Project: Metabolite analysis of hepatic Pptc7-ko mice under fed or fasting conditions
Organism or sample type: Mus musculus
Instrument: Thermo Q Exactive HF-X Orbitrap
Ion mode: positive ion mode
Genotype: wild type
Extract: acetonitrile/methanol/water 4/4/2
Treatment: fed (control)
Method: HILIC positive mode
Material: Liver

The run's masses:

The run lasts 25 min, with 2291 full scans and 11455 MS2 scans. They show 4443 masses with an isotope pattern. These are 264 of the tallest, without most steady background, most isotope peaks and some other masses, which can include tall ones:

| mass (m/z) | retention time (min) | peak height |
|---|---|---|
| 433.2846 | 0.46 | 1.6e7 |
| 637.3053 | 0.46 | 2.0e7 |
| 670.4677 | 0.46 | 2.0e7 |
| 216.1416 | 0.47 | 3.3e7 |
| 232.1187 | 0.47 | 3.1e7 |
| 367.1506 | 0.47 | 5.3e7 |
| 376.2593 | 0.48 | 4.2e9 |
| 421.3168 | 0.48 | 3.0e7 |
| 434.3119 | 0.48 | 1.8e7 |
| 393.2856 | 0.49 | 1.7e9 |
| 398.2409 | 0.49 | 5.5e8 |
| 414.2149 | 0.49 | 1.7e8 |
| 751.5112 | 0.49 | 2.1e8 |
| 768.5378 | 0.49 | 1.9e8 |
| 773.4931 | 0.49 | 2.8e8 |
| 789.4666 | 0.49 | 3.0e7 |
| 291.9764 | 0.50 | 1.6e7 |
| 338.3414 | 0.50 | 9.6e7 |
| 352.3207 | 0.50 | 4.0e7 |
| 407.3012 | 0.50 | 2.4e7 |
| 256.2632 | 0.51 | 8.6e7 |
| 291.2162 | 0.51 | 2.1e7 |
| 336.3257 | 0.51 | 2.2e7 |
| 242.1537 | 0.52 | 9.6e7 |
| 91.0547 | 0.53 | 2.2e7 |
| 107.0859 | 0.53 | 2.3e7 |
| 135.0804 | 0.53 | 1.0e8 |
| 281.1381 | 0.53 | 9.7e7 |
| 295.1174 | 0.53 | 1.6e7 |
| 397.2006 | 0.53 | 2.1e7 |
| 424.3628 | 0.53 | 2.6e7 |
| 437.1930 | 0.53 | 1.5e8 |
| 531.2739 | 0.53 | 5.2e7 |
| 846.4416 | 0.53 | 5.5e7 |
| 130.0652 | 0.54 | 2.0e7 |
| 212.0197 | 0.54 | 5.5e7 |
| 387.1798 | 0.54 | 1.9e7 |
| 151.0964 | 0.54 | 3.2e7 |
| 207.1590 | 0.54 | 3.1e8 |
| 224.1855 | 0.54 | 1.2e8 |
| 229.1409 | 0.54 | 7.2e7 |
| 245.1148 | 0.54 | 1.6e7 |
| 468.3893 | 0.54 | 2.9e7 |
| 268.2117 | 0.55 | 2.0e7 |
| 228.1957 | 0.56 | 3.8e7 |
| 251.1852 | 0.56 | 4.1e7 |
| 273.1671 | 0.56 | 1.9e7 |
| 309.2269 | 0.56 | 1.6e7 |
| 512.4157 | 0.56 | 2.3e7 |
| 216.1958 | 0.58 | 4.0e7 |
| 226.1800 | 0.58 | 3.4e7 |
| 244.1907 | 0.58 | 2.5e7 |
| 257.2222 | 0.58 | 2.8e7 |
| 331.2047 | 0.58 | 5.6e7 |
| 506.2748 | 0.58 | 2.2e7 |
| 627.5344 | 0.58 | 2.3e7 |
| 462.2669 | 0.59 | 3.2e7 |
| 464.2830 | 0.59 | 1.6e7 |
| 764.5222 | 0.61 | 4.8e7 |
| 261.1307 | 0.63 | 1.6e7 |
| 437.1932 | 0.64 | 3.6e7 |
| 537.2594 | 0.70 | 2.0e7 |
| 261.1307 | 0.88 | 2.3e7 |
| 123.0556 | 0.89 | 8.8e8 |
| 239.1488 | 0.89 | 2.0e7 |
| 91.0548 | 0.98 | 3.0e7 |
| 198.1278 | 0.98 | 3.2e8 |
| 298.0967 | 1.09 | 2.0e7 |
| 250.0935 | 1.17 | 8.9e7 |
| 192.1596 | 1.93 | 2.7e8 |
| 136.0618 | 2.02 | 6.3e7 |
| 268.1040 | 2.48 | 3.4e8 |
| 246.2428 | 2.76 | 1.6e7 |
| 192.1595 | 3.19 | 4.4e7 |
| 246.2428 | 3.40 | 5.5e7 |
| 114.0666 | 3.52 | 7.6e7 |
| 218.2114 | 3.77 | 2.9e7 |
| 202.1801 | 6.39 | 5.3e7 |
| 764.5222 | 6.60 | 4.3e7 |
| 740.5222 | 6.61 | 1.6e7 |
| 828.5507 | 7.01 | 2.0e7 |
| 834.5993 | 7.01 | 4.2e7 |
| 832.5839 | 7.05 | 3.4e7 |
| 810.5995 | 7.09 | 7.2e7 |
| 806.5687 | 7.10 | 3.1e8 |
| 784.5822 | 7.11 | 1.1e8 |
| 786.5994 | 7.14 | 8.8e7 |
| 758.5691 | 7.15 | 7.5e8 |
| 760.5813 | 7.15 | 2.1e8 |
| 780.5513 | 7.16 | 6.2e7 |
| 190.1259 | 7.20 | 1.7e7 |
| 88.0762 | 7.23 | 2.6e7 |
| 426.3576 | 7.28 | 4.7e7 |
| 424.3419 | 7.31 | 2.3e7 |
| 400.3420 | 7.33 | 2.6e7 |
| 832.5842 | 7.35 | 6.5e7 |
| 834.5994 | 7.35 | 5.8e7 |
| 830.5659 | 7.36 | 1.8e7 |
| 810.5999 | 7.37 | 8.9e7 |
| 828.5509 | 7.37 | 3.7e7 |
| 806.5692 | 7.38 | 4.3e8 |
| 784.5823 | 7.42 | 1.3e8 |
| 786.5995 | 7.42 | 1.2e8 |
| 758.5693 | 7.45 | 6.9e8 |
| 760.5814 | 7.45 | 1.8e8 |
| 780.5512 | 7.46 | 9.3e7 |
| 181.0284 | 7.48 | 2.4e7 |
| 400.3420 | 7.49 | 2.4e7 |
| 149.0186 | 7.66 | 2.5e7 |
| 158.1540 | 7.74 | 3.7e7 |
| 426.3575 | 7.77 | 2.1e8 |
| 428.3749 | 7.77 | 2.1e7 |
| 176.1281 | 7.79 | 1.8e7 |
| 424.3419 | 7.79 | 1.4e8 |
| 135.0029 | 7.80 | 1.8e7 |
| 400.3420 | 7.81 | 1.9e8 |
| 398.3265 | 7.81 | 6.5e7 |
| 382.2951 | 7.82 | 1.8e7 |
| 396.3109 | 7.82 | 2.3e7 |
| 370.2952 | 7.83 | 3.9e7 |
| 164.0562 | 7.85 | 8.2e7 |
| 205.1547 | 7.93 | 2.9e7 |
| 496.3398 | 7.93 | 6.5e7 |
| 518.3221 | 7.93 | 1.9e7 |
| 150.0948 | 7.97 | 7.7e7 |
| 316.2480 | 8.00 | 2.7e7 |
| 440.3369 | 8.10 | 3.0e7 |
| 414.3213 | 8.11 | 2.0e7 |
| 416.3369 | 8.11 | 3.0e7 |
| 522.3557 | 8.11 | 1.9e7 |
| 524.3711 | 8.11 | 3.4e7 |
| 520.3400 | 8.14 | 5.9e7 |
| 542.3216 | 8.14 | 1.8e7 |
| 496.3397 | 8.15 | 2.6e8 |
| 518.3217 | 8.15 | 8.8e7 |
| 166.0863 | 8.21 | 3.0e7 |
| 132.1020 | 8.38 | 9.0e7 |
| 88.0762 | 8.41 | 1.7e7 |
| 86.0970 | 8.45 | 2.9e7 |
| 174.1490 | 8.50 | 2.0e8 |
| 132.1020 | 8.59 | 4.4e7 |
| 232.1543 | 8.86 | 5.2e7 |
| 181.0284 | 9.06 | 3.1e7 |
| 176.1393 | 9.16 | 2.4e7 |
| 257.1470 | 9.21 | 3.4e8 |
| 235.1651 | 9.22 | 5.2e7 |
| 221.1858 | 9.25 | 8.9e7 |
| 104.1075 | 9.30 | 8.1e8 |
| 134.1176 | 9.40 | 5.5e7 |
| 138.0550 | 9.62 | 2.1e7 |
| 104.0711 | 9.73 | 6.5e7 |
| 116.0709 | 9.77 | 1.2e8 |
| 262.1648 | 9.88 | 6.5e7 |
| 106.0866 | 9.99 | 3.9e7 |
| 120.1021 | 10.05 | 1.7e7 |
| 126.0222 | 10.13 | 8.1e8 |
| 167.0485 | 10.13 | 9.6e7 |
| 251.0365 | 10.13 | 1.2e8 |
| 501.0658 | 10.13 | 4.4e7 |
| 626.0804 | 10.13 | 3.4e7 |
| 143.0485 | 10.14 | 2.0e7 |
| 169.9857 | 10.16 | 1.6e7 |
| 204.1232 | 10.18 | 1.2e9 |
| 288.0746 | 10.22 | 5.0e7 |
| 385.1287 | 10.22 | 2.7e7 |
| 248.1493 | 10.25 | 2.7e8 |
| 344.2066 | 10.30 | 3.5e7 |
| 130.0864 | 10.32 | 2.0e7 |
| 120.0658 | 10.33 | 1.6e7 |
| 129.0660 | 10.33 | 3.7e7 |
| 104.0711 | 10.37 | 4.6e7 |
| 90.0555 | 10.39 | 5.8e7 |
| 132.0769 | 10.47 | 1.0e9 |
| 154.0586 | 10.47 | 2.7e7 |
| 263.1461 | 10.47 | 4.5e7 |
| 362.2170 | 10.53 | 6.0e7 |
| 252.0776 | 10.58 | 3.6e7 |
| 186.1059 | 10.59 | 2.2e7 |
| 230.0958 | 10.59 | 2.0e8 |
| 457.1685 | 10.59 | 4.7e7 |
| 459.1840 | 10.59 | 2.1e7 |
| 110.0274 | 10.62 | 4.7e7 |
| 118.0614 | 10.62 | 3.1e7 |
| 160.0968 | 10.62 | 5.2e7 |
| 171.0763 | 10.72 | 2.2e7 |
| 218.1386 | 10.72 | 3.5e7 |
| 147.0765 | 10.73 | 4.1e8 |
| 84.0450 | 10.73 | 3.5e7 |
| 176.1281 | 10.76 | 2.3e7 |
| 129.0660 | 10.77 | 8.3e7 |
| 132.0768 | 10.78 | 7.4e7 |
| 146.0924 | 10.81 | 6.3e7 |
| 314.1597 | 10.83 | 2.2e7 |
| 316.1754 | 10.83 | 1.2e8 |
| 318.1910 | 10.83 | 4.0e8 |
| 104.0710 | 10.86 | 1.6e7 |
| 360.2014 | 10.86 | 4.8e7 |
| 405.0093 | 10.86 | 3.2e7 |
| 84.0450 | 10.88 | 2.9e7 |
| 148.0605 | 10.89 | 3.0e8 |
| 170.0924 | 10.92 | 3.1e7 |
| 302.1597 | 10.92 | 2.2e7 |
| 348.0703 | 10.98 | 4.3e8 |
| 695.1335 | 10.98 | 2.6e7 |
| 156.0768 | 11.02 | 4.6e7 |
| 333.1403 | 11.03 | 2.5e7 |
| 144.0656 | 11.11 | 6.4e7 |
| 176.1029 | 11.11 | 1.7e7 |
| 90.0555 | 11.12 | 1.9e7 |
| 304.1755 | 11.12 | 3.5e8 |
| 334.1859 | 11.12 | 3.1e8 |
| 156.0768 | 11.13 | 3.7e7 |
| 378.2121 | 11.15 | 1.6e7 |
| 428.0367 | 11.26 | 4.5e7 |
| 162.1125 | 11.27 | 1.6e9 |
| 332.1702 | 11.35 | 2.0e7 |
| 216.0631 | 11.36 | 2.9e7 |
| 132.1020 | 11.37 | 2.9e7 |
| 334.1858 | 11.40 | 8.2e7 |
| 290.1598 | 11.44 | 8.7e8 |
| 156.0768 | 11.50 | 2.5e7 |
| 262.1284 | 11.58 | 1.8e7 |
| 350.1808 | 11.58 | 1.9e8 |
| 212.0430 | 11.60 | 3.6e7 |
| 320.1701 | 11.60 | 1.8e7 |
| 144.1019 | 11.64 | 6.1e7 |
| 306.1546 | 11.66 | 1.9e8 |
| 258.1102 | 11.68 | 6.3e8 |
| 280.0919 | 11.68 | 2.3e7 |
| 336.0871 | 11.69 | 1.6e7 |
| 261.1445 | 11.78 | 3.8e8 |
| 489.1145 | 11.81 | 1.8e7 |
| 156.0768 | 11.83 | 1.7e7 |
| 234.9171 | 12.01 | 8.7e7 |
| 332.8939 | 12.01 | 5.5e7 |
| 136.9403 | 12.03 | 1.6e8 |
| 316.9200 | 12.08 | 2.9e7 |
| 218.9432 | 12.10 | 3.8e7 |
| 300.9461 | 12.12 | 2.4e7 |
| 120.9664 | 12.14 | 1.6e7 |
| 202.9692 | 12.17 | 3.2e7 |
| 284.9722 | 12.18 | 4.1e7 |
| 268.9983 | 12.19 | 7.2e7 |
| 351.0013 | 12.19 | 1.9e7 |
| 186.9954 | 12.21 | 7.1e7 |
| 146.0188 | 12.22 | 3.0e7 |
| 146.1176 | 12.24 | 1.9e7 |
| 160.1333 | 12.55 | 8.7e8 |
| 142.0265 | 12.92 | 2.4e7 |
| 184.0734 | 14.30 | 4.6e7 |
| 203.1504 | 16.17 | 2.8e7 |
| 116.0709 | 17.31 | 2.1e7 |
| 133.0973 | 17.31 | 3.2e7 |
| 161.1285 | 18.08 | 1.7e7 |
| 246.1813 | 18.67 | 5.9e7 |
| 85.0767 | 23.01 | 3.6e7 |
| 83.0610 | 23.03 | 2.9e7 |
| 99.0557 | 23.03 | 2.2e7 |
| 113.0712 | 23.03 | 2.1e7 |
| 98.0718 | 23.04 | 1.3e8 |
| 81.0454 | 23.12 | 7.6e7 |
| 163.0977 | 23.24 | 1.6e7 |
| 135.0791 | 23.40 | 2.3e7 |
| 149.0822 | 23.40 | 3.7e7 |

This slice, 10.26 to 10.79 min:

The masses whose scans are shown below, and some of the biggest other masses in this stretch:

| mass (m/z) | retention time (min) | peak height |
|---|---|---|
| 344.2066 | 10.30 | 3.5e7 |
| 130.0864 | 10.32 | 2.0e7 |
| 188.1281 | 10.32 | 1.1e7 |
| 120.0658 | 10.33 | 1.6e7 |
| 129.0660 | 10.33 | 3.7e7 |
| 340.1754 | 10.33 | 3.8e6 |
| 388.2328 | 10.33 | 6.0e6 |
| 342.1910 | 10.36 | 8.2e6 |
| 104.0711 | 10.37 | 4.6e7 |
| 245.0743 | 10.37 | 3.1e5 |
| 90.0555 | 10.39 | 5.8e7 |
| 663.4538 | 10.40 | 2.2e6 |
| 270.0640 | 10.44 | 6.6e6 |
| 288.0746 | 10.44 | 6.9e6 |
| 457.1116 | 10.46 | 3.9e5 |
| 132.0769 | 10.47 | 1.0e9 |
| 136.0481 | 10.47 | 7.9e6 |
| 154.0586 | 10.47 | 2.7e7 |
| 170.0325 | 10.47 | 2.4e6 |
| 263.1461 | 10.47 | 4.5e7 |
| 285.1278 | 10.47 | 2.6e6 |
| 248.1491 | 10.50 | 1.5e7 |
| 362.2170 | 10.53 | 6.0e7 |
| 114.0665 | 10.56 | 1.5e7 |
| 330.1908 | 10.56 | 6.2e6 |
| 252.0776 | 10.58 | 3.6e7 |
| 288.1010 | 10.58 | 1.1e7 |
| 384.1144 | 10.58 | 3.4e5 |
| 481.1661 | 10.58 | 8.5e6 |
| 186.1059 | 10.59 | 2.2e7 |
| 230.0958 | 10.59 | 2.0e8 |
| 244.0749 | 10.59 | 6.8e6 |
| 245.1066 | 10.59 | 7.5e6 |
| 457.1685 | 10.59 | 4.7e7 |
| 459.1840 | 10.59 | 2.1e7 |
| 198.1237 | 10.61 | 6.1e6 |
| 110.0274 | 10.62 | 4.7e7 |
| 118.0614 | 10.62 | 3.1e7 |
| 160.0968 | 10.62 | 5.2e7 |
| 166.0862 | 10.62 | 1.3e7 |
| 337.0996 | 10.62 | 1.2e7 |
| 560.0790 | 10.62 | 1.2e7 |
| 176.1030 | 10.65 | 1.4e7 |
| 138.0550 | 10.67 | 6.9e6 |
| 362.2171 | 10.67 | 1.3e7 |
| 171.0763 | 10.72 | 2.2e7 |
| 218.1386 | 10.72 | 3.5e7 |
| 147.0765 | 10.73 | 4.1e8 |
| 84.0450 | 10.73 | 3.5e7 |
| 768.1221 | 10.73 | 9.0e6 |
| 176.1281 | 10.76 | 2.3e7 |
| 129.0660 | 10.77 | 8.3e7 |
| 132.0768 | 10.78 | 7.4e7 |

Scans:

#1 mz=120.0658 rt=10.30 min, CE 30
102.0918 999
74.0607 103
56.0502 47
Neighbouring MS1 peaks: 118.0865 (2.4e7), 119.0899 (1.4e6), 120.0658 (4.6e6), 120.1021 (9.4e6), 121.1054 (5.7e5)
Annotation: Assigned product ions: 74.0607 C3H8NO+, 56.0502 C3H6N+. Likely threonine, CC(O)C(N)C(=O)O (C4H9NO3, [M+H]+). The spectrum may be mixed.

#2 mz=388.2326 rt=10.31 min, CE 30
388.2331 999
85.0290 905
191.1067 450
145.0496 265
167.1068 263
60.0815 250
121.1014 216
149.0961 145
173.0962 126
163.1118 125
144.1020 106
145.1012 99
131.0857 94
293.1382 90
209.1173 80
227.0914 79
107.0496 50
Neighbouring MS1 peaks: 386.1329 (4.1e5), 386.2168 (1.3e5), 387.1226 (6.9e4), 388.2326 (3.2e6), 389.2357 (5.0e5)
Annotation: Assigned product ions: 191.1067 C12H15O2+, 145.0496 C6H9O4+, 85.0290 C4H5O2+. C19H34NO7+; most likely C19H33NO7 as [M+H]+. No structure assigned. (p = 0.96) Likely class: Fatty Acyls.

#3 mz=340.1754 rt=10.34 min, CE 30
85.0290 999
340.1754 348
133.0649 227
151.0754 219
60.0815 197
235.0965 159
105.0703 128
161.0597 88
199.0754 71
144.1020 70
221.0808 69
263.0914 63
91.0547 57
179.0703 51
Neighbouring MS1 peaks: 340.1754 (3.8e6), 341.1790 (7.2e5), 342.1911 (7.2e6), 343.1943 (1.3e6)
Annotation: Peaks explained: 235.0965 C13H15O4+, 151.0754 C9H11O2+, 133.0649 C9H9O+, 105.0703 C8H9+, 85.0290 C4H5O2+, 60.0815 C3H10N+. A weak lead: CAR 10:4;O2, C17H25NO6, [M+H]+. (p = 0.53)

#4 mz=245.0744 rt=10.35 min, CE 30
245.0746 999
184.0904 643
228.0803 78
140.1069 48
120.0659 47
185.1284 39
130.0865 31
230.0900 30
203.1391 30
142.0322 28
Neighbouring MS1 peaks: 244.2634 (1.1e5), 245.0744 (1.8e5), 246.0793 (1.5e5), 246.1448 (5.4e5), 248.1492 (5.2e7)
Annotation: Small ions: 120.0659 C4H10NO3+. The spectrum may be mixed.

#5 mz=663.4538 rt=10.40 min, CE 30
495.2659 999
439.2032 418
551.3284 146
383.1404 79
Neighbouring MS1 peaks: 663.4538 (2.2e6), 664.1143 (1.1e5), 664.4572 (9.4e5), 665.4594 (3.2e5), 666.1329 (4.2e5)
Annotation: Fragments: 551.3284 C34H48O4P+, 495.2659 C30H40O4P+, 439.2032 C26H32O4P+. [M+H]+ of C42H63O4P; best candidate, uncertain: Tris(2,4-di-tert-butylphenyl)phosphate, CC(C)(C)c1ccc(OP(=O)(Oc2ccc(C(C)(C)C)cc2C(C)(C)C)Oc2ccc(C(C)(C)C)cc2C(C)(C)C)c(C(C)(C)C)c1. (p = 0.51). Likely class: Organic phosphoric acids and derivatives.
Candidates for C42H63O4P [M+H]+, with the chance of each: Tris(2,4-di-tert-butylphenyl)phosphate, CC(C)(C)c1ccc(OP(=O)(Oc2ccc(C(C)(C)C)cc2C(C)(C)C)Oc2ccc(C(C)(C)C)cc2C(C)(C)C)c(C(C)(C)C)c1, p=51% | tris(3,5-ditert-butylphenyl) phosphate, CC(C)(C)c1cc(OP(=O)(Oc2cc(C(C)(C)C)cc(C(C)(C)C)c2)Oc2cc(C(C)(C)C)cc(C(C)(C)C)c2)cc(C(C)(C)C)c1, p=4% | something else, p=45%

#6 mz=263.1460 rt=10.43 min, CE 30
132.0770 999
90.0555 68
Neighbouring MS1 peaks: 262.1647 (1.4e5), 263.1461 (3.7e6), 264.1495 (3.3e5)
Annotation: Assigned ions: 132.0770 C4H10N3O2+, 90.0555 C3H8NO2+. Composition C8H19N6O4+; not identified further. (p = 1.00) Likely class: Carboxylic acids and derivatives.

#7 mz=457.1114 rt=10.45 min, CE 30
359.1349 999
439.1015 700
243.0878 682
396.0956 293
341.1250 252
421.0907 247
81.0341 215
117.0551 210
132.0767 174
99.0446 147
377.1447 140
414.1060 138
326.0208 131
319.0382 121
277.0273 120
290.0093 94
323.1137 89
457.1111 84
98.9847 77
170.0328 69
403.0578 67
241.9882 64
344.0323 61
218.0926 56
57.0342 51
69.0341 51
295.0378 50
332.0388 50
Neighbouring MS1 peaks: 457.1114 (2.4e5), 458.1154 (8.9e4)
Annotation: Losses from the precursor: H2O to 439.1015, 2 H2O to 421.0907, HNCO to 414.1060, H3PO4 to 359.1349. Fragment formulas: 439.1015 C17H20N4O8P+, 396.0956 C16H19N3O7P+, 359.1349 C17H19N4O5+. Likely flavin mononucleotide, Cc1cc2nc3c(O)nc(=O)nc-3n(CC(O)C(O)C(O)COP(=O)(O)O)c2cc1C (C17H21N4O9P, [M+H]+). (p = 0.86). Likely class: Pteridines and derivatives.
Candidates for C17H21N4O9P [M+H]+, with the chance of each: flavin mononucleotide, Cc1cc2nc3c(O)nc(=O)nc-3n(CC(O)C(O)C(O)COP(=O)(O)O)c2cc1C, p=86% | Cc1cc2nc3c(=O)[nH]c(=O)nc-3n(CC(O)C(OP(=O)(O)O)C(O)CO)c2cc1C, p=3% | something else, p=11%

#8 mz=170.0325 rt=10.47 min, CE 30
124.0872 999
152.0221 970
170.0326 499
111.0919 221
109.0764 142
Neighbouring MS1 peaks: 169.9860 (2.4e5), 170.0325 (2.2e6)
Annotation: Losses from the precursor: H2O to 152.0221. Composition C4H9KN3O2+; not identified further. Another ion of the same compound would help confirm this.

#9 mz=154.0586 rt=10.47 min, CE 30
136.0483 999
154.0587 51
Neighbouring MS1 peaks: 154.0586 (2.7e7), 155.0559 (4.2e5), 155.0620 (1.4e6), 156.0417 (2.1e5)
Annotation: Appears at about the same time as scan 8, and together they fit one molecule, C4H9N3O2, as [M+K]+ there and [M+Na]+ here. Losses from the precursor: H2O to 136.0483. Likely Creatine, CN(CC(=O)O)C(=N)N (C4H9N3O2, [M+Na]+). (p = 0.75). Likely class: Carboxylic acids and derivatives.
Candidates for C4H9N3O2 [M+Na]+, with the chance of each: Creatine, CN(CC(=O)O)C(=N)N, p=75% | 2-carbamimidamidopropanoic acid, CC(NC(=N)N)C(=O)O, p=6% | something else, p=19%

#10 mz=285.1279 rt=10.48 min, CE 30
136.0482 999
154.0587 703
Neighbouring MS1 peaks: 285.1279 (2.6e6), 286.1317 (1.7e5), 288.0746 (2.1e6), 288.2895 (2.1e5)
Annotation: Elutes with scan 9, and together they fit one molecule, C4H9N3O2, as [M+Na]+ there and [2M+Na]+ here. The ion is then C8H18N6NaO4+.

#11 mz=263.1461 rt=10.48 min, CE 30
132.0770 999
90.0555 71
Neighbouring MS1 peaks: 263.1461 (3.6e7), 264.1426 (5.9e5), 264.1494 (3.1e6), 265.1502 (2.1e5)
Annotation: Elutes with scan 9, and the two masses fit one molecule, C4H9N3O2, as [M+Na]+ there and [2M+H]+ here. So this ion is probably C8H19N6O4+.

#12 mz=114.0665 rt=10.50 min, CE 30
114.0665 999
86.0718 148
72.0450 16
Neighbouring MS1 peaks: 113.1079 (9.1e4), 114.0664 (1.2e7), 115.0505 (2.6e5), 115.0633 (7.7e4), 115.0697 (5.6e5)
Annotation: Losses from the precursor: CO to 86.0718. Peaks explained: 86.0718 C3H8N3+, 72.0450 C3H6NO+. Tentatively Creatinine, CN1CC(=O)NC1=N or a related isomer (C4H7N3O, [M+H]+). (p = 0.68).
Candidates for C4H7N3O [M+H]+, with the chance of each: Creatinine, CN1CC(=O)NC1=N, p=34% | something else, p=66%

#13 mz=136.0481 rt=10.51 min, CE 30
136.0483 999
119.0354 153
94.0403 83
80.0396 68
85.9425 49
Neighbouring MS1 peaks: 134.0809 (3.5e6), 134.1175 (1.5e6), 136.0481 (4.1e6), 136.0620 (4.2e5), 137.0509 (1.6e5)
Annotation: Comes out with scan 9, whose fragments include this mass, so it may be a piece broken off in the ion source. From this scan alone: Composition C4H7N3NaO+; not identified further. Another ion of the same compound would help confirm this.

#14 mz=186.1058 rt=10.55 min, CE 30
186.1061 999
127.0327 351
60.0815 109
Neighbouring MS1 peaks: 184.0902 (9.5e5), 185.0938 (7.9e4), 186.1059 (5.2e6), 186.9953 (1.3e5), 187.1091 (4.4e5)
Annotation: Losses from the precursor: C3H9N to 127.0327. Fragment formulas: 127.0327 C5H7N2S+, 60.0815 C3H10N+. Composition C8H16N3S+; not identified further. Possibly formed in the source. (p = 1.00)

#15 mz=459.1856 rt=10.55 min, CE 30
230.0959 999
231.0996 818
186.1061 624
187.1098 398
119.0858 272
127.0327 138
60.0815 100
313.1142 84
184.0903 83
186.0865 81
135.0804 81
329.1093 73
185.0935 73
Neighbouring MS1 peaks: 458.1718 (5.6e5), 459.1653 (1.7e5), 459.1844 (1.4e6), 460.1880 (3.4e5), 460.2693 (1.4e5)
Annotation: [2M+H]+ of C9H15N3O2S; best candidate, uncertain: Ergothioneine, C[N+](C)(C)C(Cc1cnc([S-])[nH]1)C(=O)O. Another ion of the same compound would help confirm this. (p = 0.56)

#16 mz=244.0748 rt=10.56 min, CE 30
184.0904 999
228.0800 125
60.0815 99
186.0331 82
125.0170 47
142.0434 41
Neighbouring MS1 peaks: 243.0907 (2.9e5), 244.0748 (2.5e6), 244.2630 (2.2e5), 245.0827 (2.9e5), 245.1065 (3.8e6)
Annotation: Composition C9H14N3O3S+; not identified further. A better scan would help confirm this. (p = 0.97)

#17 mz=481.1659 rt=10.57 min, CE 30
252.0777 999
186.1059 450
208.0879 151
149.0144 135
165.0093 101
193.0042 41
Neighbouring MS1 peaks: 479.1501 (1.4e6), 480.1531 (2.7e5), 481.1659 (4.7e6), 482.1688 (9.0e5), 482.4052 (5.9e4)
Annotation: Elutes with scan 15, and the two masses fit one molecule, C9H15N3O2S, as [2M+H]+ there and [2M+Na]+ here. Likely Ergothioneine, C[N+](C)(C)C(Cc1cnc([S-])[nH]1)C(=O)O (C9H15N3O2S, [2M+Na]+). (p = 0.72) Likely class: Carboxylic acids and derivatives. Another ion of the same compound would help confirm this.

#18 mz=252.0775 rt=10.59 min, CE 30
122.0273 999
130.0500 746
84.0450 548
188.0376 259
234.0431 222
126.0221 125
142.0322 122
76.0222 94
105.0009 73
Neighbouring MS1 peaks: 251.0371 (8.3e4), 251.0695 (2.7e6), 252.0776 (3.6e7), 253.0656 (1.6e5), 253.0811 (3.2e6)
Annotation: Comes out with scan 17, and the two masses fit one molecule, C9H15N3O2S, as [2M+Na]+ there and [M+Na]+ here. Likely Ergothioneine, C[N+](C)(C)C(Cc1cnc([S-])[nH]1)C(=O)O (C9H15N3O2S, [M+Na]+). (p = 0.72) Likely class: Carboxylic acids and derivatives. Another ion of the same compound would help confirm this.

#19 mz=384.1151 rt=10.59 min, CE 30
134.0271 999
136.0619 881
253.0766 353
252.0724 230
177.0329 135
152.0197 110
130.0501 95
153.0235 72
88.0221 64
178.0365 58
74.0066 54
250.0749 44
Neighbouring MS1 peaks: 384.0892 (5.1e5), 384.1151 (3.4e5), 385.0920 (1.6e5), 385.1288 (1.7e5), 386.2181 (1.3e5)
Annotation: Small ions: 136.0619 C5H6N5+, 130.0501 C5H8NO3+. The spectrum may be mixed.

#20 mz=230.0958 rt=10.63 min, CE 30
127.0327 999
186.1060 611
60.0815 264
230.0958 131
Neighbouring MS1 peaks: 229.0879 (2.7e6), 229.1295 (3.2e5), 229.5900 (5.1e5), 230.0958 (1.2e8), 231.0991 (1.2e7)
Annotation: Elutes with scan 17, and the two masses fit one molecule, C9H15N3O2S, as [2M+Na]+ there and [M+H]+ here. So this ion is probably C9H16N3O2S+.

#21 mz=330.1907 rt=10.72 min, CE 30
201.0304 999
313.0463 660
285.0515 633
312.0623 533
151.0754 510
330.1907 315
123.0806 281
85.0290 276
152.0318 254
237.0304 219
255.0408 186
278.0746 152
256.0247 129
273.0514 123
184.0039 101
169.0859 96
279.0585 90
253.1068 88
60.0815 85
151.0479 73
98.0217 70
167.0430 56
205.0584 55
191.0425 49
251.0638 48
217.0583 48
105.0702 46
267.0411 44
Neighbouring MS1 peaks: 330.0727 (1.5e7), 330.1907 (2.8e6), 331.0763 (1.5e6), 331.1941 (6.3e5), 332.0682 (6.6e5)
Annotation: Composition C16H28NO6+; not identified further. A better scan would help confirm this. The spectrum may be mixed.

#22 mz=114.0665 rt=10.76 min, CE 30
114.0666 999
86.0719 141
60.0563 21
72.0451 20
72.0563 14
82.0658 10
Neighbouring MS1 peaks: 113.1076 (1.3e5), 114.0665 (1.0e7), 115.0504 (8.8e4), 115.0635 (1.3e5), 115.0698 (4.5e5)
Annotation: Fragments: 86.0719 C3H8N3+, 72.0451 C3H6NO+. Composition C4H8N3O+; not identified further. (p = 1.00)

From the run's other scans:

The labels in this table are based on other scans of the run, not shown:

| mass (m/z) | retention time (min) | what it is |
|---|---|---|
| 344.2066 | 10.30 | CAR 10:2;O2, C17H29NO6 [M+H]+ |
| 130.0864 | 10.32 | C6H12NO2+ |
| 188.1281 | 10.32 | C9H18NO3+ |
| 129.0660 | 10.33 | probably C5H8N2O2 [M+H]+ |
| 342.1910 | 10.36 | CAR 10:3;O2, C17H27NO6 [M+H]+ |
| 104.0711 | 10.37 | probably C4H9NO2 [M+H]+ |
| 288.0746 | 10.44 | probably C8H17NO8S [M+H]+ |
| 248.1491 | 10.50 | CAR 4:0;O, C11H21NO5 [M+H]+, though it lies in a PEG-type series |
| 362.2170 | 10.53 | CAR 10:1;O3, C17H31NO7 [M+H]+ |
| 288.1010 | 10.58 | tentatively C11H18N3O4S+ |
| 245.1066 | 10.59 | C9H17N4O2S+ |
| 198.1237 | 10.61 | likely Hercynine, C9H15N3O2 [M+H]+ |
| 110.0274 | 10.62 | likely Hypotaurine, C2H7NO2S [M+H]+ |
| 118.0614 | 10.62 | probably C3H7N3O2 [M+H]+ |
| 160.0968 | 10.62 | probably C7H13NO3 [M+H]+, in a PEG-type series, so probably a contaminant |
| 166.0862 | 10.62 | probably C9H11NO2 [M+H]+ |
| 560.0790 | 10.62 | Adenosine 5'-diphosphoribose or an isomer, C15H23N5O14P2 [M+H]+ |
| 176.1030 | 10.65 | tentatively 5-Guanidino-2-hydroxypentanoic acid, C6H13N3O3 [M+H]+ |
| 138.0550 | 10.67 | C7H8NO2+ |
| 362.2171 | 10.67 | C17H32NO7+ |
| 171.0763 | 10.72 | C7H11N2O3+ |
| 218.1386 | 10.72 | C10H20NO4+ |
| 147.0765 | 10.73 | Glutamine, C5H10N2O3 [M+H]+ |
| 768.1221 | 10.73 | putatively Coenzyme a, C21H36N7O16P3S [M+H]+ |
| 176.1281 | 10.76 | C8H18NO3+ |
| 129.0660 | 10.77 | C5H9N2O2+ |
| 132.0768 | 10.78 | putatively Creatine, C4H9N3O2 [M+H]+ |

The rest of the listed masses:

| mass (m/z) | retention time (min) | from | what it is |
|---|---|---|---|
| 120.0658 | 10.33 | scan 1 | likely threonine, C4H9NO3 [M+H]+ (the spectrum may be mixed) |
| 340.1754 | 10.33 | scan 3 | tentatively CAR 10:4;O2, C17H25NO6 [M+H]+ |
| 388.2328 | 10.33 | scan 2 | probably C19H33NO7 [M+H]+ |
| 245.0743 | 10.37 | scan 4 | no label |
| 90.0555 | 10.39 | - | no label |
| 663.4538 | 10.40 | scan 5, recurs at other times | tentatively Tris(2,4-di-tert-butylphenyl)phosphate, C42H63O4P [M+H]+, usually a lab contaminant (perhaps background, or a peak's tail) |
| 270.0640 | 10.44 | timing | probably [M+H-H2O]+ of the molecule that gives 288.0746 (C8H17NO8S) |
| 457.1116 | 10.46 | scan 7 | likely flavin mononucleotide, C17H21N4O9P [M+H]+ |
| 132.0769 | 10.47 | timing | probably [M+H]+ of the molecule that gives 154.0586 (likely Creatine) |
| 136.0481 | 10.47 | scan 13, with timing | C4H7N3NaO+, probably an in-source fragment of the molecule that gives 154.0586 (likely Creatine) |
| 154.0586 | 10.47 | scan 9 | likely Creatine, C4H9N3O2 [M+Na]+ |
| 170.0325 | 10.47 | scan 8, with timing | probably [M+K]+ of the molecule that gives 154.0586 (likely Creatine) |
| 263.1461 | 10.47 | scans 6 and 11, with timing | probably [2M+H]+ of the molecule that gives 154.0586 (likely Creatine) |
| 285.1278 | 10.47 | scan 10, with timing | probably [2M+Na]+ of the molecule that gives 154.0586 (likely Creatine) |
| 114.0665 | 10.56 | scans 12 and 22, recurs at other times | tentatively Creatinine or an isomer, C4H7N3O [M+H]+ (perhaps background, or a peak's tail) |
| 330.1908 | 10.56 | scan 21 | probably C16H28NO6+ (the spectrum may be mixed) |
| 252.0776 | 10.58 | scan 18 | likely Ergothioneine, C9H15N3O2S [M+Na]+ |
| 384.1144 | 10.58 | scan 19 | no label |
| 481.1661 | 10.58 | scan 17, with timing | probably [2M+Na]+ of the molecule that gives 252.0776 (likely Ergothioneine) |
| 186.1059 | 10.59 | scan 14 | C8H16N3S+ |
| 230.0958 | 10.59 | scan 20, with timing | probably [M+H]+ of the molecule that gives 252.0776 (likely Ergothioneine) |
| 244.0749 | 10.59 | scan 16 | probably C9H14N3O3S+ |
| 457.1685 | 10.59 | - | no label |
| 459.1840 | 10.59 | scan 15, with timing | probably [2M+H]+ of the molecule that gives 252.0776 (likely Ergothioneine) |
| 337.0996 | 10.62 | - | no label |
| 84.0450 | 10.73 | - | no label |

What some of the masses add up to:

- At 10.44 min, 2 masses probably come from one molecule, C8H17NO8S: 288.0746 [M+H]+ and 270.0640 [M+H-H2O]+.
- At 10.47 min, 6 masses probably come from one molecule, likely Creatine (C4H9N3O2): 154.0586 [M+Na]+, 132.0769 [M+H]+, 170.0325 [M+K]+, 263.1461 [2M+H]+, 285.1278 [2M+Na]+ and 136.0481 fragment.
- At 10.58 min, 4 masses probably come from one molecule, likely Ergothioneine (C9H15N3O2S): 252.0776 [M+Na]+, 230.0958 [M+H]+, 459.1840 [2M+H]+ and 481.1661 [2M+Na]+.